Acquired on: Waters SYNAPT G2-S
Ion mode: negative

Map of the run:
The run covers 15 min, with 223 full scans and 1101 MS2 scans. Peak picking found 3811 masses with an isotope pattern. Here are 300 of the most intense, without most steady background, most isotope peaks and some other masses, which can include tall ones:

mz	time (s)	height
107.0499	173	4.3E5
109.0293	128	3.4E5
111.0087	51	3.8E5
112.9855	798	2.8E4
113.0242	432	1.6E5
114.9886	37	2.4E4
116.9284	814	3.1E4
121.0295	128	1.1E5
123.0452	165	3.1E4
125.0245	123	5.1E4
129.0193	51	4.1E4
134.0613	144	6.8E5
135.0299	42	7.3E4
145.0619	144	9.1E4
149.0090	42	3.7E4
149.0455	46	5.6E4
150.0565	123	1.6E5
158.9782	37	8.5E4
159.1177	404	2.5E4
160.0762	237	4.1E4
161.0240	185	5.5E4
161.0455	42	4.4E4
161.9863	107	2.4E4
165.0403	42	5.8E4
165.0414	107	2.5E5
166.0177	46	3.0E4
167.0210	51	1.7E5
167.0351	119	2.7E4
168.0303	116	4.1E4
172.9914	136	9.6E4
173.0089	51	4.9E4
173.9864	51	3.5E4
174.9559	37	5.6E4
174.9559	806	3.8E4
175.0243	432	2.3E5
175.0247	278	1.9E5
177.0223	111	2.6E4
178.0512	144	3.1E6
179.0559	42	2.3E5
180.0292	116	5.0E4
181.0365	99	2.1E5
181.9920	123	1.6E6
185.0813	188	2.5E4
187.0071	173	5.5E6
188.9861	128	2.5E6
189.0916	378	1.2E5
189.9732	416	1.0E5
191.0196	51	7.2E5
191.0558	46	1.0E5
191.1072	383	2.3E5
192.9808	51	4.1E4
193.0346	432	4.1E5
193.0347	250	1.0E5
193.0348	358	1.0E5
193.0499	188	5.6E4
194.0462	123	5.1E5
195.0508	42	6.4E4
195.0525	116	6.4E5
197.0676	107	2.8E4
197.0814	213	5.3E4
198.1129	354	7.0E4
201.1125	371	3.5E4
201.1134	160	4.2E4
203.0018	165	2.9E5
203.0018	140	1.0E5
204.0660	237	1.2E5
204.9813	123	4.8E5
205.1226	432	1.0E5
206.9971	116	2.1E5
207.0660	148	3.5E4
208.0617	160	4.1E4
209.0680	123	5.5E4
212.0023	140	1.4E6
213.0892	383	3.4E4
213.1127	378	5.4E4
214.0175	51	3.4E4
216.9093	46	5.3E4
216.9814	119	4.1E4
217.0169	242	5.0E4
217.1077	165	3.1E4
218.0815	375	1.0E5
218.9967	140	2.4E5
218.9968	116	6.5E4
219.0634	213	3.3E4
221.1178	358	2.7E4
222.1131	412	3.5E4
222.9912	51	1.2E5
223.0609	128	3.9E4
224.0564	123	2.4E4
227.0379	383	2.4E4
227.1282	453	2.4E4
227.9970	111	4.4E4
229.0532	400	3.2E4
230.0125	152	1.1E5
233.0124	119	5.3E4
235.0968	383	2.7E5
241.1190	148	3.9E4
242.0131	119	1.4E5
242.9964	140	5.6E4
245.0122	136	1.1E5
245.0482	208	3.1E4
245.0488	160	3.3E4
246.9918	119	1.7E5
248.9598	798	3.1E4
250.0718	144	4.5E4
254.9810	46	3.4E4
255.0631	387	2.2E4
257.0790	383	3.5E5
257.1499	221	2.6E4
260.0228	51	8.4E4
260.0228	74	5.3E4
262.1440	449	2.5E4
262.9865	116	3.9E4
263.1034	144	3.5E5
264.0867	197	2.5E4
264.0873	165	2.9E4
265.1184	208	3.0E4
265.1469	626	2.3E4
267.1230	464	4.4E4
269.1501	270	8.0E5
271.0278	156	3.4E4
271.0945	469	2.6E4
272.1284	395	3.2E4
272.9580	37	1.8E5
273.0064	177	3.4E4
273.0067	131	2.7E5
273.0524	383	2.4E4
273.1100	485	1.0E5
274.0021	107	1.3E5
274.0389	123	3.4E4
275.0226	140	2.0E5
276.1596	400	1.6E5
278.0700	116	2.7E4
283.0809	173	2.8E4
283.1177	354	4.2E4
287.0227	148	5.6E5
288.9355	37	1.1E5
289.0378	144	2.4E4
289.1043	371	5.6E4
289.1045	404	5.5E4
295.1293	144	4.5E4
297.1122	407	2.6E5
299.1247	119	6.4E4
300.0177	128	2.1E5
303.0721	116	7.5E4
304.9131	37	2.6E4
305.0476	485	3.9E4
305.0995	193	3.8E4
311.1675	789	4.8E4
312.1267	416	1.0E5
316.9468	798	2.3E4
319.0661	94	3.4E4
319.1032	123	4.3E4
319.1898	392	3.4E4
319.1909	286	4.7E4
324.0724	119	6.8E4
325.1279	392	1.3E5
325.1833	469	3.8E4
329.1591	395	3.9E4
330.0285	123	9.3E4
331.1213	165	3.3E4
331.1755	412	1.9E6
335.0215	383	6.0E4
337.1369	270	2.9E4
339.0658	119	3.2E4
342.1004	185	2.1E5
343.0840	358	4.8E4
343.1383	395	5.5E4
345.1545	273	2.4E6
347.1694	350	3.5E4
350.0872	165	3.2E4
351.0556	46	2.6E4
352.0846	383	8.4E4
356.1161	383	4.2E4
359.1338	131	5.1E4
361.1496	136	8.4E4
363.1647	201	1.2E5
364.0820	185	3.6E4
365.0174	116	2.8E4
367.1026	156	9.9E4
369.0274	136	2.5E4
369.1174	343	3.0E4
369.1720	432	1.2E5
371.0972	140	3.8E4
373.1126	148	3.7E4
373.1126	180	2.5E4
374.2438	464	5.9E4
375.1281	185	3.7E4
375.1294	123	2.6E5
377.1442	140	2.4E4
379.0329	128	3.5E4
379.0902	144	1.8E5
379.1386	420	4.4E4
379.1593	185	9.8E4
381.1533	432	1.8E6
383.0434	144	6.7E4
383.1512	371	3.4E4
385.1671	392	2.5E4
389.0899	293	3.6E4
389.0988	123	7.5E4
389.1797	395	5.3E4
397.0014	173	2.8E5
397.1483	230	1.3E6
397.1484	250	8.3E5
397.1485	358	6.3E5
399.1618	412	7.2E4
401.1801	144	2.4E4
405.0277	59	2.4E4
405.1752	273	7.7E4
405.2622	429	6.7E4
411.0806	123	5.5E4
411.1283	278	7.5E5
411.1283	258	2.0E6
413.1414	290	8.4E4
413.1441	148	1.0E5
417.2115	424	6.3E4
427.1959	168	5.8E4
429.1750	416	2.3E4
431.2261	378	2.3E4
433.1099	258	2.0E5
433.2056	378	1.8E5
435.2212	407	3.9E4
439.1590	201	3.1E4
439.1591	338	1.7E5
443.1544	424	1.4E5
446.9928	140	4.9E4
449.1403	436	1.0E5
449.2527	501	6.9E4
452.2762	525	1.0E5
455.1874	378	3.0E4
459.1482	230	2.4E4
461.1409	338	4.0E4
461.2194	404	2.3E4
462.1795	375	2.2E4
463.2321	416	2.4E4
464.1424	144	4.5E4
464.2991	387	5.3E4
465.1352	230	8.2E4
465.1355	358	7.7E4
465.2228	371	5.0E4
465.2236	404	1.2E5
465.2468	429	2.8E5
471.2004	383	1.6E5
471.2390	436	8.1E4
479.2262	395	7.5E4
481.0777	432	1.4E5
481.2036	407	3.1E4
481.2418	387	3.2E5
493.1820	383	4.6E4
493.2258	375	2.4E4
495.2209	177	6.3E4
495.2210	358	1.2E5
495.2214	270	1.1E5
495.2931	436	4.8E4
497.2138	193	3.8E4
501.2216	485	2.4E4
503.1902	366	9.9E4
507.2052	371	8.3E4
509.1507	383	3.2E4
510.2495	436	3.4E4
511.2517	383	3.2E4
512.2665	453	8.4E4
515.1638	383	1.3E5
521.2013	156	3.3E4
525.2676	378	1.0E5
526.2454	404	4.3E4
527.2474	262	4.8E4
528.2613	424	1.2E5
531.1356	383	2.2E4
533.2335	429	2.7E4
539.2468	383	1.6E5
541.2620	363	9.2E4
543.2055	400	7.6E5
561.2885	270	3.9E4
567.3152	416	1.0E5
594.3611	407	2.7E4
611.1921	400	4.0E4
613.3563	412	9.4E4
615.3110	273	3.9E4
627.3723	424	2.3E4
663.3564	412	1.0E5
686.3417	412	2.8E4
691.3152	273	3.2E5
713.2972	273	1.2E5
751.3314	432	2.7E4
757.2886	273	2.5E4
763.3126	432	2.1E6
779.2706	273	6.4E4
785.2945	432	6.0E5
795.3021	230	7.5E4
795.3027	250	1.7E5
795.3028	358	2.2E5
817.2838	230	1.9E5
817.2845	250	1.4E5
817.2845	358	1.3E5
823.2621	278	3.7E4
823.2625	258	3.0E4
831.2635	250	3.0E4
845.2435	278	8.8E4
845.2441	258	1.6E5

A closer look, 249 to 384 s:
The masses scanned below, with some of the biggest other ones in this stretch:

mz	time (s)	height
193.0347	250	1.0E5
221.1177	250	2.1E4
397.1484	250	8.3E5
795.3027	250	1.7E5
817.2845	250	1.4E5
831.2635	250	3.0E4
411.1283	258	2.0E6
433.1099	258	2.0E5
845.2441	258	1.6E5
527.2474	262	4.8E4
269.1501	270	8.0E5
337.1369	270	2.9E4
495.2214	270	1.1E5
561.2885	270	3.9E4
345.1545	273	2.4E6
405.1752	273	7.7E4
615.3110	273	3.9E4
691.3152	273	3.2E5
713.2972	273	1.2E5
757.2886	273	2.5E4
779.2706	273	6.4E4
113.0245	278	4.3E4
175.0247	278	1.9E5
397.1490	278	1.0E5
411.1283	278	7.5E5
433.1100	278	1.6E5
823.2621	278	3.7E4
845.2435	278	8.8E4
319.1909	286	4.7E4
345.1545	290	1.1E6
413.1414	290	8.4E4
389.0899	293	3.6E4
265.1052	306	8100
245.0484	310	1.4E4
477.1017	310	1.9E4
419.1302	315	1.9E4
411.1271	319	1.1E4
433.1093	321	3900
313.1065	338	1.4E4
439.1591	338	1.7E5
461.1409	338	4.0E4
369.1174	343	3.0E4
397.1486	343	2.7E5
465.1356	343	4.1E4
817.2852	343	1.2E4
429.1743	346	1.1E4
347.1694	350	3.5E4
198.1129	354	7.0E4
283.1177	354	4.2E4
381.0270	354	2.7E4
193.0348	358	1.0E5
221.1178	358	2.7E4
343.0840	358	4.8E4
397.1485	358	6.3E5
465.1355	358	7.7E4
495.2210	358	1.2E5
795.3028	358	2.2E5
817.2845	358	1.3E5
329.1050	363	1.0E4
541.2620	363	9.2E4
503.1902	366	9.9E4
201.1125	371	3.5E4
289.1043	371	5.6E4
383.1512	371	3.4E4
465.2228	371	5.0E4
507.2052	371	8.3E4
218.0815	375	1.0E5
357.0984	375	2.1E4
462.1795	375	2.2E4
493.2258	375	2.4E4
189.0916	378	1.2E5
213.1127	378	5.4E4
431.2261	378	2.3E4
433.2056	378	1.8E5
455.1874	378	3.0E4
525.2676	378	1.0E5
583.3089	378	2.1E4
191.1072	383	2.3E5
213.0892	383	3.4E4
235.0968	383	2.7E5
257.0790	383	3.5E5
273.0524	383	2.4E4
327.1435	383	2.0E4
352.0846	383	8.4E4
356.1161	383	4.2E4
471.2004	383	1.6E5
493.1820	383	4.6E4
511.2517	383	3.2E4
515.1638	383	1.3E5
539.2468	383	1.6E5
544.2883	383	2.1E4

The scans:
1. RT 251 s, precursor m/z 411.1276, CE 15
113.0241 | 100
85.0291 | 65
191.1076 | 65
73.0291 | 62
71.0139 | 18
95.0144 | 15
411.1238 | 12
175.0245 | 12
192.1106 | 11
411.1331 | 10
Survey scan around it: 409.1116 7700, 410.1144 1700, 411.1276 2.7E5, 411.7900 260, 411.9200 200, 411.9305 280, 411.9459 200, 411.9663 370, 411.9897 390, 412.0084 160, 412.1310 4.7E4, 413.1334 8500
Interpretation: C19H23O10-; most likely C19H24O10 as [M-H]-. No structure assigned.
Possible structures for C19H24O10 [M-H]- (probability):
CC(Cc1ccc(C(C)C(=O)OC2OC(C(=O)O)C(O)C(O)C2O)cc1)C(=O)O 0.19
other 0.81

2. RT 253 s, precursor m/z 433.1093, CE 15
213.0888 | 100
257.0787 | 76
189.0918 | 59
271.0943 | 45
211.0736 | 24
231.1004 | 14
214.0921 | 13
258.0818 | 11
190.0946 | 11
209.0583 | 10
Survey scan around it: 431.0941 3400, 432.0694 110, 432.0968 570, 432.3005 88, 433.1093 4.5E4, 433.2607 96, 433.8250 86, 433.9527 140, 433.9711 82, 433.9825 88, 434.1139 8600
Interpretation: Elutes with scan 1, and together they fit one molecule, C19H24O10, as [M-H]- there and [M+Na-2H]- here. That would make the ion C19H22NaO10-.

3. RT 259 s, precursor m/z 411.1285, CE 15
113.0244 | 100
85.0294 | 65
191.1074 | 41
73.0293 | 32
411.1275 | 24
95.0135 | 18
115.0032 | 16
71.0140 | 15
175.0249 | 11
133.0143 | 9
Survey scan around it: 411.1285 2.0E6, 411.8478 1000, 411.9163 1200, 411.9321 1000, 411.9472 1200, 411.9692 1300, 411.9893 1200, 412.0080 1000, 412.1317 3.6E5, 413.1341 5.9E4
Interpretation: C19H23O10-; most likely C19H24O10 as [M-H]-. No structure assigned.
Possible structures for C19H24O10 [M-H]- (probability):
CC(Cc1ccc(C(C)C(=O)OC2OC(C(=O)O)C(O)C(O)C2O)cc1)C(=O)O 0.19
other 0.81

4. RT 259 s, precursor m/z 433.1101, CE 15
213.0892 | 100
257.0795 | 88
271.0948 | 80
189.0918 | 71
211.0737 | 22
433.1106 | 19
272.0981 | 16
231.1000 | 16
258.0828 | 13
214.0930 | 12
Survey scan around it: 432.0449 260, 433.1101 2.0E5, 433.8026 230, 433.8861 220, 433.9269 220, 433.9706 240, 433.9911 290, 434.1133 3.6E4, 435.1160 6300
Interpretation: Elutes with scan 1, and the two masses fit one molecule, C19H24O10, as [M-H]- there and [M+Na-2H]- here. So this ion is probably C19H22NaO10-.

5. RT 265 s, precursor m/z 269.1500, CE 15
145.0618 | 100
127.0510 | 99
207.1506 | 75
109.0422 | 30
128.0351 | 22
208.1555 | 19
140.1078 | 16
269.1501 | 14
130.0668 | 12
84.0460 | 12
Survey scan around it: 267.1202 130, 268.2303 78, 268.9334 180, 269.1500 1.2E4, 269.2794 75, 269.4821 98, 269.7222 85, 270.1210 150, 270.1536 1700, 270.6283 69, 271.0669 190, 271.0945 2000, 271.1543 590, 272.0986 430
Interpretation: Assigned ions: 145.0618 C5H9N2O3-, 127.0510 C5H7N2O2-. C13H21N2O4-; most likely C13H22N2O4 as [M-H]-. No structure assigned. Likely class: Carboxylic acids and derivatives.

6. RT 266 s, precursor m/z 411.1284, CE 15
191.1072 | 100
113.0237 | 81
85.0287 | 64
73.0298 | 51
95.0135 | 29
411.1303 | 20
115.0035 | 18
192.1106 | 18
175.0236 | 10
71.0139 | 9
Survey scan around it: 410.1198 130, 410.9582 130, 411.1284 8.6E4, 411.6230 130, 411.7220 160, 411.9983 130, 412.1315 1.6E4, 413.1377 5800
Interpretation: Assigned ions: 191.1072 C12H15O2-, 113.0237 C5H5O3-, 85.0287 C4H5O2-. C19H23O10-; most likely C19H24O10 as [M-H]-. No structure assigned.
Possible structures for C19H24O10 [M-H]- (probability):
CC(Cc1ccc(C(C)C(=O)OC2OC(C(=O)O)C(O)C(O)C2O)cc1)C(=O)O 0.19
other 0.81

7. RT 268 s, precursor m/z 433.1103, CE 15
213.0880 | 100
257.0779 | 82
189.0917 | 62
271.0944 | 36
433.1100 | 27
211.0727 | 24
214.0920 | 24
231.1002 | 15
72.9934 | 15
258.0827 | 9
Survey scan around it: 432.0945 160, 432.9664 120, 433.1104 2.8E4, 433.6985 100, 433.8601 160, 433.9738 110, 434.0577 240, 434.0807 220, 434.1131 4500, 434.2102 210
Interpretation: This mass peaks at the same time as that of scan 1, and the two masses fit one molecule, C19H24O10, as [M-H]- there and [M+Na-2H]- here. So this ion is probably C19H22NaO10-.

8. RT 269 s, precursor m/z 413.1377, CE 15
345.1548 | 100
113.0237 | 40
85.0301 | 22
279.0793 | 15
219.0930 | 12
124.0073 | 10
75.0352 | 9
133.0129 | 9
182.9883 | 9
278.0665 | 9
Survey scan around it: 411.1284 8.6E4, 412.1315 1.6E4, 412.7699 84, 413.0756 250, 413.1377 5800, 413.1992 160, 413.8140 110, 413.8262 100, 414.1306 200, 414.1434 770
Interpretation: No confident match or formula.

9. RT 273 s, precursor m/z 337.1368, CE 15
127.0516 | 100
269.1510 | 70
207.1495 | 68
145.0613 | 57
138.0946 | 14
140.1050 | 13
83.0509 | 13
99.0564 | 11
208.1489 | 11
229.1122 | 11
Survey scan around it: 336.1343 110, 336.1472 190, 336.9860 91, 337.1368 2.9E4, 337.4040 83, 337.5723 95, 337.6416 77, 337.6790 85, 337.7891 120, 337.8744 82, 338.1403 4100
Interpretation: Comes out with scan 5, and the two masses fit one molecule, C13H22N2O4, as [M-H]- there and [M-H+HCOONa]- here. That would make the ion C14H22N2NaO6-.

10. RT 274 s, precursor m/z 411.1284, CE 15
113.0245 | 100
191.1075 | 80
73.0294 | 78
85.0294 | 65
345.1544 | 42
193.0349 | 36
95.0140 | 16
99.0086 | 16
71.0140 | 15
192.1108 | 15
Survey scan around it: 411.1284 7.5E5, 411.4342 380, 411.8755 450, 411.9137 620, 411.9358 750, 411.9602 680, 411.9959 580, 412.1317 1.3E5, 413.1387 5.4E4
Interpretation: Assigned product ions: 191.1075 C12H15O2-, 113.0245 C5H5O3-, 85.0294 C4H5O2-, 73.0294 C3H5O2-. C19H23O10-; most likely C19H24O10 as [M-H]-. No structure assigned.
Possible structures for C19H24O10 [M-H]- (probability):
CC(Cc1ccc(C(C)C(=O)OC2OC(C(=O)O)C(O)C(O)C2O)cc1)C(=O)O 0.19
other 0.81

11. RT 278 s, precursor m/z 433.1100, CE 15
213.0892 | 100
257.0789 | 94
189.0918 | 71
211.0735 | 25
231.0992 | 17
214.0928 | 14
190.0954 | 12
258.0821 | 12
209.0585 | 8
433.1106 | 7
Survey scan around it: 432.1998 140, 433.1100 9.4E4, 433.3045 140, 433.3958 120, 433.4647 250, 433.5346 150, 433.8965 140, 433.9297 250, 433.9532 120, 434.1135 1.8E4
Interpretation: Elutes with scan 6, and together they fit one molecule, C19H24O10, as [M-H]- there and [M+Na-2H]- here. That would make the ion C19H22NaO10-.

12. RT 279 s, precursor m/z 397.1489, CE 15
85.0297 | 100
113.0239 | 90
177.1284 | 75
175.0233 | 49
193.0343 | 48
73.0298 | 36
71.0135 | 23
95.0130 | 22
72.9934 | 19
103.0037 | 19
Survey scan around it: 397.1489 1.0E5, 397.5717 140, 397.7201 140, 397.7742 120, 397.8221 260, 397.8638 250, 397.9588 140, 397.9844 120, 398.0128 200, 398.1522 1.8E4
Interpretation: C19H25O9-; most likely C19H26O9 as [M-H]-. No structure assigned.
Possible structures for C19H26O9 [M-H]- (probability):
COc1ccc(CC(OC2OC(C(=O)O)C(O)C(O)C2O)C(=O)C(C)C)cc1 0.06
CC(C(=O)OC1OC(C(=O)O)C(O)C(O)C1O)c1ccc(C(O)C(C)C)cc1 (in silico) 0.05
other 0.89

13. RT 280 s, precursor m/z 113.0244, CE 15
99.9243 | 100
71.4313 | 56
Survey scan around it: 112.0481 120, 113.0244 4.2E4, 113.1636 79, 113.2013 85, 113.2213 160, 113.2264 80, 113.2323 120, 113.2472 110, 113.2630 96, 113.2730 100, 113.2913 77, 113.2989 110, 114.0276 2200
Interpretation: Composition C5H5O3-; not identified further. Possibly formed in the source. Some main peaks are unassigned, so the spectrum may be mixed.

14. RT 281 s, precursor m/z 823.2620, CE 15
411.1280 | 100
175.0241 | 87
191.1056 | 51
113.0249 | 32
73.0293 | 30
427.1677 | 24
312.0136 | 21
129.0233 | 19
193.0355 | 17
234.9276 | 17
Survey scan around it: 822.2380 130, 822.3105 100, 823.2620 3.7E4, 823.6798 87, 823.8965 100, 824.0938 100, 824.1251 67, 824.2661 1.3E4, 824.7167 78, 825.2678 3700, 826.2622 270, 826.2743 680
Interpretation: This mass peaks at the same time as that of scan 6, and together they fit one molecule, C19H24O10, as [M-H]- there and [2M-H]- here. The ion is then C38H47O20-.

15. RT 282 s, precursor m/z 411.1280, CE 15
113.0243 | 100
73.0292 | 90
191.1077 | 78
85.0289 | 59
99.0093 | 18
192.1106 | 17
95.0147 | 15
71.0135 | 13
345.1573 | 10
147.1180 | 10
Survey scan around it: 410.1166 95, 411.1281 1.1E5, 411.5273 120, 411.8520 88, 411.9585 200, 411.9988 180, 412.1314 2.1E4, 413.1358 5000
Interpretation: C19H23O10-; most likely C19H24O10 as [M-H]-. No structure assigned.
Possible structures for C19H24O10 [M-H]- (probability):
CC(Cc1ccc(C(C)C(=O)OC2OC(C(=O)O)C(O)C(O)C2O)cc1)C(=O)O 0.19
other 0.81

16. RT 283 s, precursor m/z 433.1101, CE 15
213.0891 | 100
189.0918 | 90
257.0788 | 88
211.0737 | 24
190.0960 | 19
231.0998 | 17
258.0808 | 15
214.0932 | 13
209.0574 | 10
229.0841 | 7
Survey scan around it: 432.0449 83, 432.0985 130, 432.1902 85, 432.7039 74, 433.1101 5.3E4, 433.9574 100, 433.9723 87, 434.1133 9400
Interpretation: This mass peaks at the same time as that of scan 6, and together they fit one molecule, C19H24O10, as [M-H]- there and [M+Na-2H]- here. The ion is then C19H22NaO10-.

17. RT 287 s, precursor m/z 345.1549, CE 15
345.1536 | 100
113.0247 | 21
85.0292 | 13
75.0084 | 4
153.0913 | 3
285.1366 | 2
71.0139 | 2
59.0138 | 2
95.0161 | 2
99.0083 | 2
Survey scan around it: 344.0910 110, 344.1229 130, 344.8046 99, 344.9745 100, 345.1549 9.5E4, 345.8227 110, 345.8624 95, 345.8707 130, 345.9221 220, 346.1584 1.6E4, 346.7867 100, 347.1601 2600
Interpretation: Ion formula probably C16H25O8-.

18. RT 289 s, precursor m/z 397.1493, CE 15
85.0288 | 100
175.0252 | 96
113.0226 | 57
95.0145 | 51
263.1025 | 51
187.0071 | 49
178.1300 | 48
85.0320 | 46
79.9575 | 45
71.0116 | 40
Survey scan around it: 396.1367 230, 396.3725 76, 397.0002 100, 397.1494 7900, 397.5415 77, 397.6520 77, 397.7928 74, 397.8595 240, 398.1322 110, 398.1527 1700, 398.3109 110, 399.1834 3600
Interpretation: Composition C19H25O9-; not identified further. This scan alone may not settle the call. Some main peaks are unassigned, so the spectrum may be mixed.

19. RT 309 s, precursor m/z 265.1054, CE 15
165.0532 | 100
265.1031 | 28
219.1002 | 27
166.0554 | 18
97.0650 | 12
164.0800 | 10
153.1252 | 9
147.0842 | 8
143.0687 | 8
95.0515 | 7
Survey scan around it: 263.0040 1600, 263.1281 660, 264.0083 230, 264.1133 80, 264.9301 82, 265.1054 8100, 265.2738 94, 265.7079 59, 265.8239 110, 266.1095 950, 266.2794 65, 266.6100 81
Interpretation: Composition C12H18NaO5-; not identified further. This ion alone may not settle the call.

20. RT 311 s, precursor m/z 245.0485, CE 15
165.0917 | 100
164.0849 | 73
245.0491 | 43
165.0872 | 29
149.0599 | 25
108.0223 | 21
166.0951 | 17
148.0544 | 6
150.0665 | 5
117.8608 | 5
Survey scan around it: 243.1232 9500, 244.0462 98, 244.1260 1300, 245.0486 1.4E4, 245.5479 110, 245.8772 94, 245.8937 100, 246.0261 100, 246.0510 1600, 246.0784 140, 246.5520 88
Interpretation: Ion formula probably C10H13O5S-. This scan alone may not settle the call.

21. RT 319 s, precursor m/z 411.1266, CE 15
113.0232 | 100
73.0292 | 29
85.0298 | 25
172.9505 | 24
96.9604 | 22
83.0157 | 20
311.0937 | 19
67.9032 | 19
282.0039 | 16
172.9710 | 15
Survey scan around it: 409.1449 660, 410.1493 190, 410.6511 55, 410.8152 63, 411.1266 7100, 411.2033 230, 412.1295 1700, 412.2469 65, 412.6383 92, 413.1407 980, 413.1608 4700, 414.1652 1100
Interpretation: Ion formula probably C19H23O10-. This scan alone may not settle the call. Some main peaks are unassigned, so the spectrum may be mixed.

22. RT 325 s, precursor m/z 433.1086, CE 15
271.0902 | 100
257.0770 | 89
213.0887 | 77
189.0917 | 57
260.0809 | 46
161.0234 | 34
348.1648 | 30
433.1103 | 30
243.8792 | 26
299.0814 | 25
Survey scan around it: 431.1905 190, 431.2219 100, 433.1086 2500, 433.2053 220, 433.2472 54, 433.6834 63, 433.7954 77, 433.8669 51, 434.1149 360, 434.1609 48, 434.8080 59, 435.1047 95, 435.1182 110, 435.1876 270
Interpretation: Candidate ion formulas, none certain: C16H21N2O12- 0.24. Precursor loses C6H8O6 to 257.0770.

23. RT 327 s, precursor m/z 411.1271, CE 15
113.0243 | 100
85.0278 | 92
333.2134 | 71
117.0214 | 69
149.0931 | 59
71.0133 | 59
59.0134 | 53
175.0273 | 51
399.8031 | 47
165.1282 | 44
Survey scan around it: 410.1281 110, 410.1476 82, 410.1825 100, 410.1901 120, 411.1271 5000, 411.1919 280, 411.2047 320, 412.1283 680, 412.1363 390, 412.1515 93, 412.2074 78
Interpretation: Not annotated.

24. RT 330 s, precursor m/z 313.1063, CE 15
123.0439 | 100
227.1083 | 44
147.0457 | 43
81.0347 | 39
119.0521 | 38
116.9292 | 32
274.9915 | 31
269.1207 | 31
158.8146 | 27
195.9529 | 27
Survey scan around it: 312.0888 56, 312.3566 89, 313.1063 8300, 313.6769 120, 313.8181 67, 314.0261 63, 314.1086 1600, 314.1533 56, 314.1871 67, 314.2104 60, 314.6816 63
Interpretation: Ion formula probably C18H17O5-. Some main peaks are unassigned, so the spectrum may be mixed.

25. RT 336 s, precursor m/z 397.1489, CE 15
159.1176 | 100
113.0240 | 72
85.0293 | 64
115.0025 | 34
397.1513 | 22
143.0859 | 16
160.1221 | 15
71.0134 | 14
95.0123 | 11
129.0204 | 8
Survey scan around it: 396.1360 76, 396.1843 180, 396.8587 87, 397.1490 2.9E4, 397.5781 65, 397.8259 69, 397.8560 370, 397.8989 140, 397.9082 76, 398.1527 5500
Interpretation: C19H25O9-; most likely C19H26O9 as [M-H]-. No structure assigned.

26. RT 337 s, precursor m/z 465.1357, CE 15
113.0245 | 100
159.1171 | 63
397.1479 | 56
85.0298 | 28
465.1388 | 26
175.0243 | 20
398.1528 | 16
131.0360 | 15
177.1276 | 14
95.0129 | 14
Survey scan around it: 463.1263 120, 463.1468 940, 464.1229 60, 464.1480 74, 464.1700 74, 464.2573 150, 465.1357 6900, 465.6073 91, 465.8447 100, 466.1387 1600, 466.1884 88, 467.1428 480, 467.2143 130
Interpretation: No annotation.

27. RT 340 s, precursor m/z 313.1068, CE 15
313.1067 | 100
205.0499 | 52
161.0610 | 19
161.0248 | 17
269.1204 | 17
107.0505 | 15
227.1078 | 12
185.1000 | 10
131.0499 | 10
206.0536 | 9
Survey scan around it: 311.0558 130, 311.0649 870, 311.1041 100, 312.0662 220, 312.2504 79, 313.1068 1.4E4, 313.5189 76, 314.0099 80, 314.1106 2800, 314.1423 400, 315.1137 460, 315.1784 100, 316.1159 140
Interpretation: C18H17O5-; most likely C18H18O5 as [M-H]-. No structure assigned.
Possible structures for C18H18O5 [M-H]- (probability):
5-Hydroxyenterolactone, O=C1OCC(Cc2cccc(O)c2)C1Cc1cc(O)cc(O)c1 0.38
other 0.62

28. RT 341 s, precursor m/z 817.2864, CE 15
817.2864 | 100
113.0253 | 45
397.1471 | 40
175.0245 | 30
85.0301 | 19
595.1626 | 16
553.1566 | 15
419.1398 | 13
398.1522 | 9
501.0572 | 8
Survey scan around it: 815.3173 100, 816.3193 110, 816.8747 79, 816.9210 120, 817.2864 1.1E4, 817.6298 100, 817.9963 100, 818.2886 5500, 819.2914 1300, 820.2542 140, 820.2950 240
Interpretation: Appears at about the same time as scan 25, and the two masses fit one molecule, C19H26O9, as [M-H]- there and [2M+Na-2H]- here. Without that clue: No annotation.

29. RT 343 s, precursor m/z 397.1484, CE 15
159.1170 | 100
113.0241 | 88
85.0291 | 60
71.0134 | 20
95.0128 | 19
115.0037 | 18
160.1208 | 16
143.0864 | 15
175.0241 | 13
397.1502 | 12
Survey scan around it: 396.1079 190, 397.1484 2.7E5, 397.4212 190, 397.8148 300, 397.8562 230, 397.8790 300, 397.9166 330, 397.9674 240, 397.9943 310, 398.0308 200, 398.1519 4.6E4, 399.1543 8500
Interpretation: C19H25O9-; most likely C19H26O9 as [M-H]-. No structure assigned. This scan alone may not settle the call.

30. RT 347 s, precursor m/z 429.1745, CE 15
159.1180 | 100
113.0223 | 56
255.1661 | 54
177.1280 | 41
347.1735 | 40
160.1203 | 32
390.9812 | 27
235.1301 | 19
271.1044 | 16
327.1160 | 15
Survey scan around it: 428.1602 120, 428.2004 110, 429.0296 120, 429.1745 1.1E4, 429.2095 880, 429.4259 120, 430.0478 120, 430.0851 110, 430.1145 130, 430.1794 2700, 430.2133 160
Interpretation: Ion formula probably C20H29O10-. This ion alone may not settle the call.

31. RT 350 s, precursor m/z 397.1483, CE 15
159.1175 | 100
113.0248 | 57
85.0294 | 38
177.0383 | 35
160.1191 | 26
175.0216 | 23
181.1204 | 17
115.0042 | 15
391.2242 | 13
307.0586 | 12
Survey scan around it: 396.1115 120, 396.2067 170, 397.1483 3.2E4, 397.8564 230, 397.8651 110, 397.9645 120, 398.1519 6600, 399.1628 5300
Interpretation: C19H25O9-; most likely C19H26O9 as [M-H]-. No structure assigned. This scan alone may not settle the call.

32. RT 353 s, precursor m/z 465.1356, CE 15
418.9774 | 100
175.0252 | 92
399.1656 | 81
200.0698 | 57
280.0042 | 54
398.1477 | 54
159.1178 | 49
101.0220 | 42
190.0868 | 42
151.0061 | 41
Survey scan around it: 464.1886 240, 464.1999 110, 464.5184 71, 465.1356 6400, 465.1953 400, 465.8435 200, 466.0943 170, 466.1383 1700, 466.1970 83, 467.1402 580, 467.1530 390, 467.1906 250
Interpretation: Appears at about the same time as scan 31, and the two masses fit one molecule, C19H26O9, as [M-H]- there and [M-H+HCOONa]- here. The ion is then C20H26NaO11-.

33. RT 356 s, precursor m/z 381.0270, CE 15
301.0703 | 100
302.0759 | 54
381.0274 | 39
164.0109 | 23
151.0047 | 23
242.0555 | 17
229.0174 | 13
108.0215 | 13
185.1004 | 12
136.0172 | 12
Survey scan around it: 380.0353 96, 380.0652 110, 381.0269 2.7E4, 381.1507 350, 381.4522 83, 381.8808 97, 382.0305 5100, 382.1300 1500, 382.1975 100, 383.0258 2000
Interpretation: C16H13O9S-; most likely C16H14O9S as [M-H]-. No structure assigned.
Possible structures for C16H14O9S [M-H]- (probability):
hesperetin 3'-O-sulfate, COc1ccc(C2CC(=O)c3c(O)cc(O)cc3O2)cc1OS(=O)(=O)O 0.11
COc1cc(C2CC(=O)c3c(O)cc(O)cc3O2)ccc1OS(=O)(=O)O (in silico) 0.03
other 0.86

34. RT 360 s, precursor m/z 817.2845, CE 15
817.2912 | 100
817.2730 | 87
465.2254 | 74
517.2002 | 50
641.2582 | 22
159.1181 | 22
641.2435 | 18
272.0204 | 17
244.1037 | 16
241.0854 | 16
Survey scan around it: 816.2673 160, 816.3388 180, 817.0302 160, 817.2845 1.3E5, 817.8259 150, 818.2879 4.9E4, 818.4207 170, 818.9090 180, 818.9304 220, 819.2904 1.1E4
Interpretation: Comes out with scan 31, and together they fit one molecule, C19H26O9, as [M-H]- there and [2M+Na-2H]- here. Without that clue: Precursor loses C6H8O6 to 641.2582.

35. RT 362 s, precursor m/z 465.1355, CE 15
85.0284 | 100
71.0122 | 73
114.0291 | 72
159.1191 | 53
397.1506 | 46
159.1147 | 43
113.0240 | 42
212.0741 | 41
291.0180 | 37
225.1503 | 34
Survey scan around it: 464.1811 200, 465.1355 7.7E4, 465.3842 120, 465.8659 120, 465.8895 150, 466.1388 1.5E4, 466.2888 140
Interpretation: Appears at about the same time as scan 31, and together they fit one molecule, C19H26O9, as [M-H]- there and [M-H+HCOONa]- here. The ion is then C20H26NaO11-.

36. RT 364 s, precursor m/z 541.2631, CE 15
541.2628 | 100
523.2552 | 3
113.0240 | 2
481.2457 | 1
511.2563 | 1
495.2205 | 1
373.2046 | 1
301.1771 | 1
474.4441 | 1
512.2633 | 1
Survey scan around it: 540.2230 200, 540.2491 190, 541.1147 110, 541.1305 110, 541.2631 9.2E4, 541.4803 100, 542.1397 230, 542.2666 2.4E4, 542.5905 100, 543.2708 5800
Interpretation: Ion formula probably C27H41O11-. This scan alone may not settle the call.

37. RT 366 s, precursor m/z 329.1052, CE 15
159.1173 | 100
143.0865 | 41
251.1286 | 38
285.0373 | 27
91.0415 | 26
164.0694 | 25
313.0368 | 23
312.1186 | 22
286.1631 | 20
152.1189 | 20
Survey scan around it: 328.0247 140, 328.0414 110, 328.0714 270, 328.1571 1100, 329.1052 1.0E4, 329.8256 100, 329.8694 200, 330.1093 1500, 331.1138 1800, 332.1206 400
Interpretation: Candidate ion formulas, none certain: C15H21O6S- 0.16.

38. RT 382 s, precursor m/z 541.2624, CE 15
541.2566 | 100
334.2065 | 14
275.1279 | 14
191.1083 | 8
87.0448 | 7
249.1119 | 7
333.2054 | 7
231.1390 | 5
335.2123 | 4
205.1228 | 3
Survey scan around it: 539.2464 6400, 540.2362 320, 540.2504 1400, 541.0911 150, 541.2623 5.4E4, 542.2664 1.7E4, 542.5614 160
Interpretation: Unassigned.

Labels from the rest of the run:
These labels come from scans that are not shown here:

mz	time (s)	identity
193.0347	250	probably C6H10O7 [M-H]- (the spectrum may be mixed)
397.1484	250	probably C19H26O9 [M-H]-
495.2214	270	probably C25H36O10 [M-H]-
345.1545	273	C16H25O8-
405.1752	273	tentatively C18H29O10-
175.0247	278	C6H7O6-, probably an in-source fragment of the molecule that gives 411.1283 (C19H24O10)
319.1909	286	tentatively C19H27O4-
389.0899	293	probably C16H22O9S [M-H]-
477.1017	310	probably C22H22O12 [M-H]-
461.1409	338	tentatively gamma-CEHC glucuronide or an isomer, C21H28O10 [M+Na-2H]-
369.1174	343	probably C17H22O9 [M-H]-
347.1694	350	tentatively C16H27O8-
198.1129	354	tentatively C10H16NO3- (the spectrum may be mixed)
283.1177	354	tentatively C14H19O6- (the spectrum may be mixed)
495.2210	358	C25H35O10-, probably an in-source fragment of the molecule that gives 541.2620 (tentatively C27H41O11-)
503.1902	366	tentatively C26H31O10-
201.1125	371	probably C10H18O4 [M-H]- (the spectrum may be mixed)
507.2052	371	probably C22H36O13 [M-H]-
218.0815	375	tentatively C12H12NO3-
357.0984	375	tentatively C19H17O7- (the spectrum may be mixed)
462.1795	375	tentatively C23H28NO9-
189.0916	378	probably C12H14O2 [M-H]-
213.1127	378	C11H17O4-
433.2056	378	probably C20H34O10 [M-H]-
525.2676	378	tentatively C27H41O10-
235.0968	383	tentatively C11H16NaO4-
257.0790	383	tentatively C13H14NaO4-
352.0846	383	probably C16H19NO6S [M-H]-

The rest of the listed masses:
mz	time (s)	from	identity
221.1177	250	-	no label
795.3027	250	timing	probably [2M-H]- of the molecule that gives 397.1484 (C19H26O9)
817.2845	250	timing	probably [2M+Na-2H]- of the molecule that gives 397.1484 (C19H26O9)
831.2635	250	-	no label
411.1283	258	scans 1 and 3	probably C19H24O10 [M-H]-
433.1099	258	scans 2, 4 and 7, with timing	probably [M+Na-2H]- of the molecule that gives 411.1283 (C19H24O10)
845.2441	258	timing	probably [2M+Na-2H]- of the molecule that gives 411.1283 (C19H24O10)
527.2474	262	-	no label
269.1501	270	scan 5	probably C13H22N2O4 [M-H]-
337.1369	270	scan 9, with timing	probably [M-H+HCOONa]- of the molecule that gives 269.1501 (C13H22N2O4)
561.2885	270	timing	probably [2M+Na-2H]- of the molecule that gives 269.1501 (C13H22N2O4)
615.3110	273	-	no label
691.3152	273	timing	probably [2M-H]- of the molecule that gives 345.1545 (C16H26O8)
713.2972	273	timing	probably [2M+Na-2H]- of the molecule that gives 345.1545 (C16H26O8)
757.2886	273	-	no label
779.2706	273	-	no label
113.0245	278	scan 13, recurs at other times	probably C5H5O3- (the spectrum may be mixed) (perhaps background, or a peak's tail)
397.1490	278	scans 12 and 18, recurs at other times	probably C19H26O9 [M-H]- (perhaps background, or a peak's tail)
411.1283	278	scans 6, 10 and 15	probably C19H24O10 [M-H]-
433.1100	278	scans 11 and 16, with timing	probably [M+Na-2H]- of the molecule that gives 411.1283 (C19H24O10)
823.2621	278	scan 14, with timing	probably [2M-H]- of the molecule that gives 411.1283 (C19H24O10)
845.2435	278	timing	probably [2M+Na-2H]- of the molecule that gives 411.1283 (C19H24O10)
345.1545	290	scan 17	tentatively C16H25O8-
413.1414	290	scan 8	no label
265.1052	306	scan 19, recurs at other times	probably C12H18NaO5- (perhaps background, or a peak's tail)
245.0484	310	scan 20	tentatively C10H13O5S-
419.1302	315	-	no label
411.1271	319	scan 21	tentatively C19H23O10- (the spectrum may be mixed)
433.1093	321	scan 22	no label
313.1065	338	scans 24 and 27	probably C18H18O5 [M-H]-
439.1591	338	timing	probably [M-H]- of the molecule that gives 461.1409 (tentatively gamma-CEHC glucuronide or an isomer)
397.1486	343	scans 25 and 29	probably C19H26O9 [M-H]-
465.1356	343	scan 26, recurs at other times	no label (perhaps background, or a peak's tail)
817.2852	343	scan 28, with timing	probably [2M+Na-2H]- of the molecule that gives 397.1486 (C19H26O9)
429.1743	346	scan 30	tentatively C20H29O10-
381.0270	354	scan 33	probably C16H14O9S [M-H]-
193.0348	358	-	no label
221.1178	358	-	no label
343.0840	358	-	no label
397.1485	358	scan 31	probably C19H26O9 [M-H]-
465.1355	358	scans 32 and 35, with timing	probably [M-H+HCOONa]- of the molecule that gives 397.1485 (C19H26O9)
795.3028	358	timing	probably [2M-H]- of the molecule that gives 397.1485 (C19H26O9)
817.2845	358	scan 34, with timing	probably [2M+Na-2H]- of the molecule that gives 397.1485 (C19H26O9)
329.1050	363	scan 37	no label
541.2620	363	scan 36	tentatively C27H41O11-
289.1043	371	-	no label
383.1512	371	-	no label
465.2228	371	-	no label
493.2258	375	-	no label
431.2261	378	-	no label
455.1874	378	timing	probably [M+Na-2H]- of the molecule that gives 433.2056 (C20H34O10)
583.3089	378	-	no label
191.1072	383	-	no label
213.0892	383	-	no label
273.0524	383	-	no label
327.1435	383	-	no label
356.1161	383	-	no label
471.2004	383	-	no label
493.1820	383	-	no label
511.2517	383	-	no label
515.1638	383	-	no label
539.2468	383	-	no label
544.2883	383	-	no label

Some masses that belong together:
- At 250 s, 3 masses probably come from one molecule, C19H26O9: 397.1484 [M-H]-, 795.3027 [2M-H]- and 817.2845 [2M+Na-2H]-.
- At 258 s, 3 masses probably come from one molecule, C19H24O10: 411.1283 [M-H]-, 433.1099 [M+Na-2H]- and 845.2441 [2M+Na-2H]-.
- At 270 s, 3 masses probably come from one molecule, C13H22N2O4: 269.1501 [M-H]-, 337.1369 [M-H+HCOONa]- and 561.2885 [2M+Na-2H]-.
- At 273 s, 3 masses probably come from one molecule, C16H26O8: 345.1545 [M-H]-, 691.3152 [2M-H]- and 713.2972 [2M+Na-2H]-.
- At 278 s, 5 masses probably come from one molecule, C19H24O10: 411.1283 [M-H]-, 433.1100 [M+Na-2H]-, 823.2621 [2M-H]-, 845.2435 [2M+Na-2H]- and 175.0247 fragment.
- At 338 s, 2 masses probably come from one molecule, tentatively gamma-CEHC glucuronide or an isomer (C21H28O10): 461.1409 [M+Na-2H]- and 439.1591 [M-H]-.
- At 343 s, 2 masses probably come from one molecule, C19H26O9: 397.1486 [M-H]- and 817.2852 [2M+Na-2H]-.
- At 358 s, 4 masses probably come from one molecule, C19H26O9: 397.1485 [M-H]-, 465.1355 [M-H+HCOONa]-, 795.3028 [2M-H]- and 817.2845 [2M+Na-2H]-.
- At 378 s, 2 masses probably come from one molecule, C20H34O10: 433.2056 [M-H]- and 455.1874 [M+Na-2H]-.